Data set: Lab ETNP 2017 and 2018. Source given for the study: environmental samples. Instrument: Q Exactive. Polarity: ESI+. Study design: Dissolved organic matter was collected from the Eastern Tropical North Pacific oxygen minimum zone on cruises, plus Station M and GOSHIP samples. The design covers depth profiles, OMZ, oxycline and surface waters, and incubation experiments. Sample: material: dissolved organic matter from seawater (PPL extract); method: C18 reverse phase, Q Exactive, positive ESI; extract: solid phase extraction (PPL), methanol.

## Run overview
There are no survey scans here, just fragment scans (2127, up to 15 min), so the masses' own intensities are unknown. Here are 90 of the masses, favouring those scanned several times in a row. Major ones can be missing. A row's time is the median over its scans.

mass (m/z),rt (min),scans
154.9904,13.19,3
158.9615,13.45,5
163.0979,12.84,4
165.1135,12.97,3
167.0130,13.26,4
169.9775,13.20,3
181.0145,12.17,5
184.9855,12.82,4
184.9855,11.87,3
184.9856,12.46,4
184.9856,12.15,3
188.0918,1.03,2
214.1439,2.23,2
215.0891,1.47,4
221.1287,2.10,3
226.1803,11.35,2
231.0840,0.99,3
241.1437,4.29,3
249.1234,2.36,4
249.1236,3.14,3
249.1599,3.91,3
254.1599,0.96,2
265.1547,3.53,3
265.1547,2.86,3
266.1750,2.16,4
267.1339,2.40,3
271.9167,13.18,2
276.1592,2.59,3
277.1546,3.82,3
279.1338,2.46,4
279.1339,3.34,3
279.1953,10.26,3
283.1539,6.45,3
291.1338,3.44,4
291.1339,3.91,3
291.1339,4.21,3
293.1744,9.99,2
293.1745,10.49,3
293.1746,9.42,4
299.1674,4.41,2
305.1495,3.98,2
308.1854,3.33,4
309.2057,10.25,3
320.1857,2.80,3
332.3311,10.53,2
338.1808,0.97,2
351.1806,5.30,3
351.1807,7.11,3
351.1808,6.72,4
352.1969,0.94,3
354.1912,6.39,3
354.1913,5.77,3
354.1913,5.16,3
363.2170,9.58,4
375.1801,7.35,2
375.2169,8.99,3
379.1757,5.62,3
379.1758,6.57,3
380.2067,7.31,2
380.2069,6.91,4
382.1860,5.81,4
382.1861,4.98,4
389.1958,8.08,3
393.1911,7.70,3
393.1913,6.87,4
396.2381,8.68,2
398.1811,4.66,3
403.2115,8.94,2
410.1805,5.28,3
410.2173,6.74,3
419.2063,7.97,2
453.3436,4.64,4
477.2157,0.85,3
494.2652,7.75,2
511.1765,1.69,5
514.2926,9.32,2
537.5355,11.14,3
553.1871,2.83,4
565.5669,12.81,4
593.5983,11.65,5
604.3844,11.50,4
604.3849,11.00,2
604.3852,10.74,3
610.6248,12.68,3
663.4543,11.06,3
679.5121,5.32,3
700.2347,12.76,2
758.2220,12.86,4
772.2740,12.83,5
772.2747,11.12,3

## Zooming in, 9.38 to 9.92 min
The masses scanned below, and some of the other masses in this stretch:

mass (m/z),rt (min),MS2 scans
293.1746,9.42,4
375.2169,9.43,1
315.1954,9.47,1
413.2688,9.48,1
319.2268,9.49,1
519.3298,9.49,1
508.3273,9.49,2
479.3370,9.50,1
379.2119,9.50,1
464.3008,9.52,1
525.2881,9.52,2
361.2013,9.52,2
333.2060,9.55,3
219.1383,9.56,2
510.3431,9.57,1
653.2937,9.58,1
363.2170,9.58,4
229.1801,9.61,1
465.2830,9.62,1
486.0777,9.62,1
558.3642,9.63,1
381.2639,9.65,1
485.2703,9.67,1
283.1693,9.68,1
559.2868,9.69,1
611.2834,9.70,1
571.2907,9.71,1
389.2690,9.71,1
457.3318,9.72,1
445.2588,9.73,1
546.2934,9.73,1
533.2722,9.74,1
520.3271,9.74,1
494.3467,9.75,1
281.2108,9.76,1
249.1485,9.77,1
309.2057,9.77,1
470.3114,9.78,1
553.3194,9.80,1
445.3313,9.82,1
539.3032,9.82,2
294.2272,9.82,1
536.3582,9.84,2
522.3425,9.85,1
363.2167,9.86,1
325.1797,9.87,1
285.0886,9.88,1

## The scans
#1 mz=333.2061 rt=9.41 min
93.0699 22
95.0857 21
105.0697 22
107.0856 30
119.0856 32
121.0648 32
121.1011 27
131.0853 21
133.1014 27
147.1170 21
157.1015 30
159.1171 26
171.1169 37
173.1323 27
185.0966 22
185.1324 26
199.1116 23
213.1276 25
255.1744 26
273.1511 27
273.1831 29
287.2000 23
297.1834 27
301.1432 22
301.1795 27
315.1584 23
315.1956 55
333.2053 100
Composition C20H29O4+; not identified further.
Peak formulas, by exact mass: 333.2053 precursor | 315.1956 C20H27O3+ (loss of H2O) | 301.1795 C19H25O3+ (loss of CH4O) | 287.2000 C19H27O2+ (loss of CH2O2) | 255.1744 C18H23O+ (loss of C2H6O3) | 213.1276 C15H17O+ (loss of C5H12O3) | 199.1116 C14H15O+ (loss of C6H14O3) | 185.1324 C14H17+ (loss of C6H12O4) | 185.0966 C13H13O+ (loss of C7H16O3) | 173.1323 C13H17+ (loss of C7H12O4) | 171.1169 C13H15+ (loss of C7H14O4) | 159.1171 C12H15+ (loss of C8H14O4) | 157.1015 C12H13+ (loss of C8H16O4) | 147.1170 C11H15+ (loss of C9H14O4) | 131.0853 C10H11+ | 121.0648 C8H9O+ | 119.0856 C9H11+ | 107.0856 C8H11+ | 105.0697 C8H9+ | 95.0857 C7H11+ | 93.0699 C7H9+

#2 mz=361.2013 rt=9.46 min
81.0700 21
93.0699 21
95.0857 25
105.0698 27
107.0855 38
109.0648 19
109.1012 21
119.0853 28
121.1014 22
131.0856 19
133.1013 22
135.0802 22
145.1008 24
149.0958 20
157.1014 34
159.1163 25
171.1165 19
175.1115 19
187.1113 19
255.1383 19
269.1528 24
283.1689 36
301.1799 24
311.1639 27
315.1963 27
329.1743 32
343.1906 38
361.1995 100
Composition C21H29O5+; not identified further.
Peak formulas, by exact mass: 361.1995 precursor | 343.1906 C21H27O4+ (loss of H2O) | 329.1743 C20H25O4+ (loss of CH4O) | 315.1963 C20H27O3+ (loss of CH2O2) | 311.1639 C20H23O3+ | 301.1799 C19H25O3+ (loss of C2H4O2) | 283.1689 C19H23O2+ (loss of C2H6O3) | 269.1528 C18H21O2+ (loss of C3H8O3) | 255.1383 C17H19O2+ (loss of C4H10O3) | 187.1113 C13H15O+ (loss of C8H14O4) | 175.1115 C12H15O+ (loss of C9H14O4) | 171.1165 C13H15+ (loss of C8H14O5) | 159.1163 C12H15+ | 157.1014 C12H13+ | 149.0958 C10H13O+ | 131.0856 C10H11+ | 119.0853 C9H11+ | 109.1012 C8H13+ | 109.0648 C7H9O+ | 107.0855 C8H11+ | 105.0698 C8H9+ | 95.0857 C7H11+ | 93.0699 C7H9+ | 81.0700 C6H9+

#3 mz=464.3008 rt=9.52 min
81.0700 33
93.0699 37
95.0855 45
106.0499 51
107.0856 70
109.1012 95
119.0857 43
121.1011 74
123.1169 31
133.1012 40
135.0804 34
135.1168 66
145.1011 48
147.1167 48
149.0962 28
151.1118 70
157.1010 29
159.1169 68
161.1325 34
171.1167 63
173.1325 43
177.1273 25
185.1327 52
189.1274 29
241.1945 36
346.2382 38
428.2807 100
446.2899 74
Composition C26H42NO6+; not identified further.
Peak formulas, by exact mass: 446.2899 C26H40NO5+ (loss of H2O) | 428.2807 C26H38NO4+ (loss of 2 H2O) | 346.2382 C21H32NO3+ (loss of C5H10O3) | 241.1945 C18H25+ | 189.1274 C13H17O+ | 185.1327 C14H17+ | 177.1273 C12H17O+ | 173.1325 C13H17+ | 171.1167 C13H15+ | 161.1325 C12H17+ | 159.1169 C12H15+ | 157.1010 C12H13+ | 151.1118 C10H15O+ | 149.0962 C10H13O+ | 147.1167 C11H15+ | 135.1168 C10H15+ | 123.1169 C9H15+ | 119.0857 C9H11+ | 109.1012 C8H13+ | 107.0856 C8H11+ | 106.0499 C3H8NO3+ | 95.0855 C7H11+ | 93.0699 C7H9+ | 81.0700 C6H9+

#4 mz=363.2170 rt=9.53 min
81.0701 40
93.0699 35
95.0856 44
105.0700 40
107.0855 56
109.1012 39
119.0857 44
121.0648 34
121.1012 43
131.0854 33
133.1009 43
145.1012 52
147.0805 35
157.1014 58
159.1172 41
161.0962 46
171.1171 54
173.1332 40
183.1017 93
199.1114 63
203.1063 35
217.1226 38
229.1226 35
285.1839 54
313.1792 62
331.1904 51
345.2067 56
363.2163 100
Likely formula C21H30O5 ([M+H]+, ion C21H31O5+).
Peak formulas, by exact mass: 363.2163 precursor | 345.2067 C21H29O4+ (loss of H2O) | 331.1904 C20H27O4+ (loss of CH4O) | 313.1792 C20H25O3+ | 285.1839 C19H25O2+ (loss of C2H6O3) | 229.1226 C15H17O2+ (loss of C6H14O3) | 217.1226 C14H17O2+ (loss of C7H14O3) | 203.1063 C13H15O2+ (loss of C8H16O3) | 199.1114 C14H15O+ (loss of C7H16O4) | 183.1017 C10H15O3+ (loss of C11H16O2) | 173.1332 C13H17+ (loss of C8H14O5) | 171.1171 C13H15+ (loss of C8H16O5) | 161.0962 C11H13O+ | 159.1172 C12H15+ | 157.1014 C12H13+ | 147.0805 C10H11O+ | 131.0854 C10H11+ | 121.0648 C8H9O+ | 119.0857 C9H11+ | 109.1012 C8H13+ | 107.0855 C8H11+ | 105.0700 C8H9+ | 95.0856 C7H11+ | 93.0699 C7H9+ | 81.0701 C6H9+
Structure candidates for C21H30O5 [M+H]+, most likely first: 0.07 C=C1C2CCC3C4(C)C(CCC5(C)C(=O)OC(O)C54)C(O)C3(C2)C1OC | 0.05 ludongnin G, COC1OCC2(C)CCCC3(COC(=O)C45CC(CCC43)C(C)C5=O)C12 | 0.05 COC1CC2C3(C)CCC(OC3=O)C2(C)C23CCC(C(C)C)(C=C12)OO3 | 0.05 COC1CC23COC(=O)C2=CCCC3C(C)(CCC2COC(=O)C2)C1C | 0.78 not listed

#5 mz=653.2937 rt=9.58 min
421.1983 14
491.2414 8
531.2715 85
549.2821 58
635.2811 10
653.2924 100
Likely formula C34H46O11 ([M+Na]+, ion C34H46NaO11+).
Peak formulas, by exact mass: 653.2924 precursor | 635.2811 C34H44NaO10+ (loss of H2O) | 549.2821 C31H42NaO7+ (loss of C3H4O4) | 531.2715 C31H40NaO6+ (loss of C3H6O5) | 491.2414 C28H36NaO6+ (loss of C6H10O5) | 421.1983 C24H30NaO5+

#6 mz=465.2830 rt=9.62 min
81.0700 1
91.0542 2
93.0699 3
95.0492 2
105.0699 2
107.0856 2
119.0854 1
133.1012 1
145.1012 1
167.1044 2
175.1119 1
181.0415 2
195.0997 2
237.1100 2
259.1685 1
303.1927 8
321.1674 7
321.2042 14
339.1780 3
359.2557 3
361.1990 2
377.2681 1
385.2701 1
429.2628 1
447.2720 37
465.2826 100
Likely formula C24H42O7 ([M+Na]+, ion C24H42NaO7+).
Peak formulas, by exact mass: 465.2826 precursor | 447.2720 C24H40NaO6+ (loss of H2O) | 361.1990 C19H30NaO5+ (loss of C5H12O2) | 359.2557 C21H36NaO3+ (loss of C3H6O4) | 339.1780 C16H28NaO6+ (loss of C8H14O) | 321.2042 C17H30NaO4+ (loss of C7H12O3) | 321.1674 C16H26NaO5+ (loss of C8H16O2) | 303.1927 C17H28NaO3+ (loss of C7H14O4) | 237.1100 C11H18NaO4+ | 195.0997 C9H16NaO3+ | 167.1044 C8H16NaO2+ | 107.0856 C8H11+ | 105.0699 C8H9+ | 95.0492 C6H7O+ | 93.0699 C7H9+ | 91.0542 C7H7+

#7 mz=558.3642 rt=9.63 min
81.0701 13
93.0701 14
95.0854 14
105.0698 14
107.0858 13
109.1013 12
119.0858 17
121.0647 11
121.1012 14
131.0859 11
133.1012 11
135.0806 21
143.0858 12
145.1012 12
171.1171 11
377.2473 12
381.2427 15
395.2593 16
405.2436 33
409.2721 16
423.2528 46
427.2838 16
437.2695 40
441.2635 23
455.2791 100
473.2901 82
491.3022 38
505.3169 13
Likely formula C29H48O9 ([M+NH4]+, ion C29H52NO9+).
Peak formulas, by exact mass: 505.3169 C29H45O7+ (loss of 2 H2O + NH3) | 473.2901 C28H41O6+ | 455.2791 C28H39O5+ | 441.2635 C27H37O5+ | 427.2838 C27H39O4+ | 395.2593 C26H35O3+ | 171.1171 C13H15+ | 143.0858 C11H11+ | 131.0859 C10H11+ | 121.0647 C8H9O+ | 119.0858 C9H11+ | 109.1013 C8H13+ | 107.0858 C8H11+ | 105.0698 C8H9+ | 95.0854 C7H11+ | 93.0701 C7H9+ | 81.0701 C6H9+

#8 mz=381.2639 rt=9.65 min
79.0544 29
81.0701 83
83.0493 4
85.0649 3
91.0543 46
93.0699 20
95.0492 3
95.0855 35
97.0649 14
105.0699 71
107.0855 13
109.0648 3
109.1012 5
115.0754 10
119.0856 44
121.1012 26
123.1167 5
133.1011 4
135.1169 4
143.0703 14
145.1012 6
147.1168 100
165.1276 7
Likely formula C22H36O5 ([M+H]+, ion C22H37O5+).
Peak formulas, by exact mass: 165.1276 C11H17O+ | 147.1168 C11H15+ | 143.0703 C7H11O3+ | 123.1167 C9H15+ | 119.0856 C9H11+ | 115.0754 C6H11O2+ | 109.1012 C8H13+ | 107.0855 C8H11+ | 105.0699 C8H9+ | 97.0649 C6H9O+ | 95.0855 C7H11+ | 93.0699 C7H9+ | 91.0543 C7H7+ | 81.0701 C6H9+ | 79.0544 C6H7+

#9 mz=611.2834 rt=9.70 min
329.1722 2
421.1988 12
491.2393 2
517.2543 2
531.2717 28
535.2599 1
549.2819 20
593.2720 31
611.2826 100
Likely formula C32H44O10 ([M+Na]+, ion C32H44NaO10+). Likely class: Macrolides and analogues.
Peak formulas, by exact mass: 611.2826 precursor | 593.2720 C32H42NaO9+ (loss of H2O) | 549.2819 C31H42NaO7+ (loss of CH2O3) | 531.2717 C31H40NaO6+ (loss of CH4O4) | 517.2543 C30H38NaO6+ (loss of C2H6O4) | 491.2393 C28H36NaO6+ (loss of C4H8O4) | 421.1988 C24H30NaO5+ (loss of C8H14O5) | 329.1722 C18H26NaO4+

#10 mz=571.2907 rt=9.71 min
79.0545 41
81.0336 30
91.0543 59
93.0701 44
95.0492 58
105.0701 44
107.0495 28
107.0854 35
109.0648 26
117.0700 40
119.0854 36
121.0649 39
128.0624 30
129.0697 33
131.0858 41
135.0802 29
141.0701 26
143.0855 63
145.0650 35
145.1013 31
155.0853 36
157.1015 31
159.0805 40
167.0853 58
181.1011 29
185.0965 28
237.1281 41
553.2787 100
Composition C32H43O9+; not identified further.
Peak formulas, by exact mass: 553.2787 C32H41O8+ (loss of H2O) | 237.1281 C17H17O+ | 185.0965 C13H13O+ | 181.1011 C14H13+ | 167.0853 C13H11+ | 159.0805 C11H11O+ | 157.1015 C12H13+ | 155.0853 C12H11+ | 145.0650 C10H9O+ | 143.0855 C11H11+ | 141.0701 C11H9+ | 131.0858 C10H11+ | 129.0697 C10H9+ | 128.0624 C10H8+• | 121.0649 C8H9O+ | 119.0854 C9H11+ | 117.0700 C9H9+ | 109.0648 C7H9O+ | 107.0854 C8H11+ | 107.0495 C7H7O+ | 105.0701 C8H9+ | 95.0492 C6H7O+ | 93.0701 C7H9+ | 91.0543 C7H7+ | 81.0336 C5H5O+ | 79.0545 C6H7+

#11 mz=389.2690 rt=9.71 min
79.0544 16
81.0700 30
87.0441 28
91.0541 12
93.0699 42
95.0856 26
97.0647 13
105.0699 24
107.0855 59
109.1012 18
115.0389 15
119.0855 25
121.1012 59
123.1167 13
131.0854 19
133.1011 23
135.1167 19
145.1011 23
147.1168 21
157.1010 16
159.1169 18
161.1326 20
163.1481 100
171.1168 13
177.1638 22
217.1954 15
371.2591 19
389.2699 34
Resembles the [M+H]+ spectrum of Bufalin (CC12CCC(O)CC1CCC1C2CCC2(C)C(c3ccc(=O)oc3)CCC12O, m/z 387.2530); the precursor differs by +H2. Formula C24H36O4, [M+H]+. The formula is firmer than the structure.
Peak formulas, by exact mass: 389.2699 precursor | 371.2591 C24H35O3+ (loss of H2O) | 177.1638 C13H21+ | 171.1168 C13H15+ | 163.1481 C12H19+ | 161.1326 C12H17+ | 159.1169 C12H15+ | 157.1010 C12H13+ | 147.1168 C11H15+ | 135.1167 C10H15+ | 131.0854 C10H11+ | 123.1167 C9H15+ | 119.0855 C9H11+ | 109.1012 C8H13+ | 107.0855 C8H11+ | 105.0699 C8H9+ | 95.0856 C7H11+ | 93.0699 C7H9+ | 91.0541 C7H7+ | 81.0700 C6H9+ | 79.0544 C6H7+

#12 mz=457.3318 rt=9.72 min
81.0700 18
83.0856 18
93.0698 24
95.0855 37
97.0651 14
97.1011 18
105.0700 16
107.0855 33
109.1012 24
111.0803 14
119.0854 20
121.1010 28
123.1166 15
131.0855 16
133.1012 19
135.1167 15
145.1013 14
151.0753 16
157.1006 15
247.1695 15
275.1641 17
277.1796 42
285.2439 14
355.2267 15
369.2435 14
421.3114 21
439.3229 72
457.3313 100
Composition C29H45O4+; not identified further.
Peak formulas, by exact mass: 457.3313 precursor | 421.3114 C29H41O2+ (loss of 2 H2O) | 369.2435 C24H33O3+ (loss of C5H12O) | 355.2267 C23H31O3+ (loss of C6H14O) | 277.1796 C17H25O3+ (loss of C12H20O) | 275.1641 C17H23O3+ (loss of C12H22O) | 247.1695 C16H23O2+ | 157.1006 C12H13+ | 151.0753 C9H11O2+ | 135.1167 C10H15+ | 131.0855 C10H11+ | 123.1166 C9H15+ | 119.0854 C9H11+ | 111.0803 C7H11O+ | 109.1012 C8H13+ | 107.0855 C8H11+ | 105.0700 C8H9+ | 97.1011 C7H13+ | 97.0651 C6H9O+ | 95.0855 C7H11+ | 93.0698 C7H9+ | 83.0856 C6H11+ | 81.0700 C6H9+

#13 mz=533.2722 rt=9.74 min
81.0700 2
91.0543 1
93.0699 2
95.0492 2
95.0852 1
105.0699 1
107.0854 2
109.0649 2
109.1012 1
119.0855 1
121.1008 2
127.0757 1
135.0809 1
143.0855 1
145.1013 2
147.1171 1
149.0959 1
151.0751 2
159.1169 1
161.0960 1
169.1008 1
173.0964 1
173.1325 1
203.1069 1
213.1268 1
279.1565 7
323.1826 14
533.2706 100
Likely formula C27H42O9 ([M+Na]+, ion C27H42NaO9+).
Peak formulas, by exact mass: 533.2706 precursor | 323.1826 C16H28NaO5+ | 279.1565 C14H24NaO4+ | 213.1268 C15H17O+ | 203.1069 C13H15O2+ | 173.1325 C13H17+ | 173.0964 C12H13O+ | 169.1008 C13H13+ | 161.0960 C11H13O+ | 159.1169 C12H15+ | 151.0751 C9H11O2+ | 149.0959 C10H13O+ | 147.1171 C11H15+ | 143.0855 C11H11+ | 127.0757 C7H11O2+ | 119.0855 C9H11+ | 109.1012 C8H13+ | 109.0649 C7H9O+ | 107.0854 C8H11+ | 105.0699 C8H9+ | 95.0852 C7H11+ | 95.0492 C6H7O+ | 93.0699 C7H9+ | 91.0543 C7H7+ | 81.0700 C6H9+

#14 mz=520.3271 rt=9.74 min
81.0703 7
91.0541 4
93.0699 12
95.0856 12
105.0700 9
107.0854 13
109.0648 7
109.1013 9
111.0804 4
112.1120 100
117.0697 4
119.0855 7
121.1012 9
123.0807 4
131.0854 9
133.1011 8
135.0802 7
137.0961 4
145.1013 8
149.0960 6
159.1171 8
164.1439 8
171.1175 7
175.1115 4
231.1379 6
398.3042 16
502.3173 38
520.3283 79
Likely formula C29H45NO7 ([M+H]+, ion C29H46NO7+).
Peak formulas, by exact mass: 520.3283 precursor | 502.3173 C29H44NO6+ (loss of H2O) | 398.3042 C26H40NO2+ (loss of C3H6O5) | 231.1379 C15H19O2+ | 171.1175 C13H15+ | 164.1439 C11H18N+ | 159.1171 C12H15+ | 149.0960 C10H13O+ | 131.0854 C10H11+ | 123.0807 C8H11O+ | 119.0855 C9H11+ | 112.1120 C7H14N+ | 111.0804 C7H11O+ | 109.1013 C8H13+ | 109.0648 C7H9O+ | 107.0854 C8H11+ | 105.0700 C8H9+ | 95.0856 C7H11+ | 93.0699 C7H9+ | 91.0541 C7H7+ | 81.0703 C6H9+

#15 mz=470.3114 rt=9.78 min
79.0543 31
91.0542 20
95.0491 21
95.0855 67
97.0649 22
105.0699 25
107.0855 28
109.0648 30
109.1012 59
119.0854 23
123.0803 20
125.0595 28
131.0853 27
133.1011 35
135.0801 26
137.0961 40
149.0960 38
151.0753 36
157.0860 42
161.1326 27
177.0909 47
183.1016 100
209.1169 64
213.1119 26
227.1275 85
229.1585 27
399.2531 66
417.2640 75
Composition C25H44NO7+; not identified further.
Peak formulas, by exact mass: 417.2640 C25H37O5+ (loss of 2 H2O + NH3) | 399.2531 C25H35O4+ | 229.1585 C16H21O+ | 227.1275 C12H19O4+ | 213.1119 C11H17O4+ | 209.1169 C12H17O3+ | 183.1016 C10H15O3+ | 177.0909 C11H13O2+ | 161.1326 C12H17+ | 157.0860 C8H13O3+ | 151.0753 C9H11O2+ | 149.0960 C10H13O+ | 137.0961 C9H13O+ | 131.0853 C10H11+ | 125.0595 C7H9O2+ | 123.0803 C8H11O+ | 119.0854 C9H11+ | 109.1012 C8H13+ | 109.0648 C7H9O+ | 107.0855 C8H11+ | 105.0699 C8H9+ | 97.0649 C6H9O+ | 95.0855 C7H11+ | 95.0491 C6H7O+ | 91.0542 C7H7+ | 79.0543 C6H7+

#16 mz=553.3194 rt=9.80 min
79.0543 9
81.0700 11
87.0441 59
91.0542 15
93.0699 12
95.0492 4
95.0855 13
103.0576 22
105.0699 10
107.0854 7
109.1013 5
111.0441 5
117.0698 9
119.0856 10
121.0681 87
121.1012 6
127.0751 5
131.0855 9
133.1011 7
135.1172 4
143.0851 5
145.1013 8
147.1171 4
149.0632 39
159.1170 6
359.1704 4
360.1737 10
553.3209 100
Ranked ion formulas (unconfirmed): C30H49O7S+ 0.87. If C30H49O7S+: peaks explained: 159.1170 C12H15+, 149.0632 C6H13O2S+, 147.1171 C11H15+, 143.0851 C11H11+, 135.1172 C10H15+, 131.0855 C10H11+, 127.0751 C7H11O2+, 121.0681 C5H13OS+, 119.0856 C9H11+, 117.0698 C9H9+, 111.0441 C6H7O2+, 109.1013 C8H13+, 107.0854 C8H11+, 105.0699 C8H9+, 103.0576 C5H11S+, 95.0855 C7H11+, 95.0492 C6H7O+, 93.0699 C7H9+, 91.0542 C7H7+, 87.0441 C4H7O2+, 81.0700 C6H9+, 79.0543 C6H7+.

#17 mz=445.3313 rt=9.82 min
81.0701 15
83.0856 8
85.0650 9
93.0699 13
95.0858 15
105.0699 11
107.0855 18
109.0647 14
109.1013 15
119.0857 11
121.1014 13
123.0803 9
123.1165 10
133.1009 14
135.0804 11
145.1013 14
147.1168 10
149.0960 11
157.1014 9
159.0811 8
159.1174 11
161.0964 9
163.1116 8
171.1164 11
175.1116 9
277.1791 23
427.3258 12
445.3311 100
Composition C28H45O4+; not identified further.
Peak formulas, by exact mass: 445.3311 precursor | 277.1791 C17H25O3+ (loss of C11H20O) | 175.1116 C12H15O+ | 171.1164 C13H15+ | 163.1116 C11H15O+ | 161.0964 C11H13O+ | 159.1174 C12H15+ | 159.0811 C11H11O+ | 157.1014 C12H13+ | 149.0960 C10H13O+ | 147.1168 C11H15+ | 123.1165 C9H15+ | 123.0803 C8H11O+ | 119.0857 C9H11+ | 109.1013 C8H13+ | 109.0647 C7H9O+ | 107.0855 C8H11+ | 105.0699 C8H9+ | 95.0858 C7H11+ | 93.0699 C7H9+ | 85.0650 C5H9O+ | 83.0856 C6H11+ | 81.0701 C6H9+

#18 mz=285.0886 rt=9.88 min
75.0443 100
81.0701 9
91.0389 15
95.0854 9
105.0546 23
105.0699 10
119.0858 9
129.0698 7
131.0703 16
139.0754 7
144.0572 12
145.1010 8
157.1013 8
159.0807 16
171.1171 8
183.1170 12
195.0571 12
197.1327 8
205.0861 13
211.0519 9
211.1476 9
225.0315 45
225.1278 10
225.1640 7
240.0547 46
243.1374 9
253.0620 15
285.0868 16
Ranked ion formulas (unconfirmed): C13H18O5P+ 0.44; C14H18ClO4+ 0.11. Neutral losses: CH4O to 253.0620. Small ions: 171.1171 C13H15+, 157.1013 C12H13+, 139.0754 C8H11O2+, 131.0703 C6H11O3+, 129.0698 C10H9+, 119.0858 C9H11+, 105.0699 C8H9+, 105.0546 C4H9O3+, 95.0854 C7H11+, 91.0389 C3H7O3+, 81.0701 C6H9+, 75.0443 C3H7O2+.

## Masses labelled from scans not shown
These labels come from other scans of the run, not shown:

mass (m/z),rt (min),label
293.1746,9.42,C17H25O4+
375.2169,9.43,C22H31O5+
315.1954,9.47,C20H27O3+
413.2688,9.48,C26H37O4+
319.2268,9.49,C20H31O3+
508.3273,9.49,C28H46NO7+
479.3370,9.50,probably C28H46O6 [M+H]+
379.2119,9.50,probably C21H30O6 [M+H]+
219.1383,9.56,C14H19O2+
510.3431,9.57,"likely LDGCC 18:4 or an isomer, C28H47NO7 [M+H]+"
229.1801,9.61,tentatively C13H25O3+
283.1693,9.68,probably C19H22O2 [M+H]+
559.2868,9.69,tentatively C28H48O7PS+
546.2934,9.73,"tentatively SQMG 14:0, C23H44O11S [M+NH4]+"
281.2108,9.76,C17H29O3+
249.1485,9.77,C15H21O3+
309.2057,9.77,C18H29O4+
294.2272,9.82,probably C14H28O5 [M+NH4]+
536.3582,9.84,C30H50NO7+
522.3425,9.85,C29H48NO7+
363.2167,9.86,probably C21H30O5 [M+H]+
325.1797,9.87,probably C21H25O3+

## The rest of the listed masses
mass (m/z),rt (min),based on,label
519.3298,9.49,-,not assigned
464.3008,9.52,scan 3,C26H42NO6+
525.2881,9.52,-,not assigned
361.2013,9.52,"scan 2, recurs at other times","C21H29O5+ (perhaps background, or a peak's tail)"
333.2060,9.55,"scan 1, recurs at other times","C20H29O4+ (perhaps background, or a peak's tail)"
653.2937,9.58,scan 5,probably C34H46O11 [M+Na]+
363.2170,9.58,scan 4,probably C21H30O5 [M+H]+
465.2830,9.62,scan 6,probably C24H42O7 [M+Na]+
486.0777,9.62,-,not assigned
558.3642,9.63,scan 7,probably C29H48O9 [M+NH4]+
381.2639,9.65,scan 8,probably C22H36O5 [M+H]+
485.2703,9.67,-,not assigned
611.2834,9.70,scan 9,probably C32H44O10 [M+Na]+
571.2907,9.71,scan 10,C32H43O9+
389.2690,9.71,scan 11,probably C24H36O4 [M+H]+
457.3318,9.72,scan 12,C29H45O4+
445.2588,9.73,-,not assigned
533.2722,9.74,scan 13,probably C27H42O9 [M+Na]+
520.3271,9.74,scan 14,probably C29H45NO7 [M+H]+
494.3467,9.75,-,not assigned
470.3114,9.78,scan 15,C25H44NO7+
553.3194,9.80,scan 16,not assigned
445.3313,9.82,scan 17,C28H45O4+
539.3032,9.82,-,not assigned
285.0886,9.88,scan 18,not assigned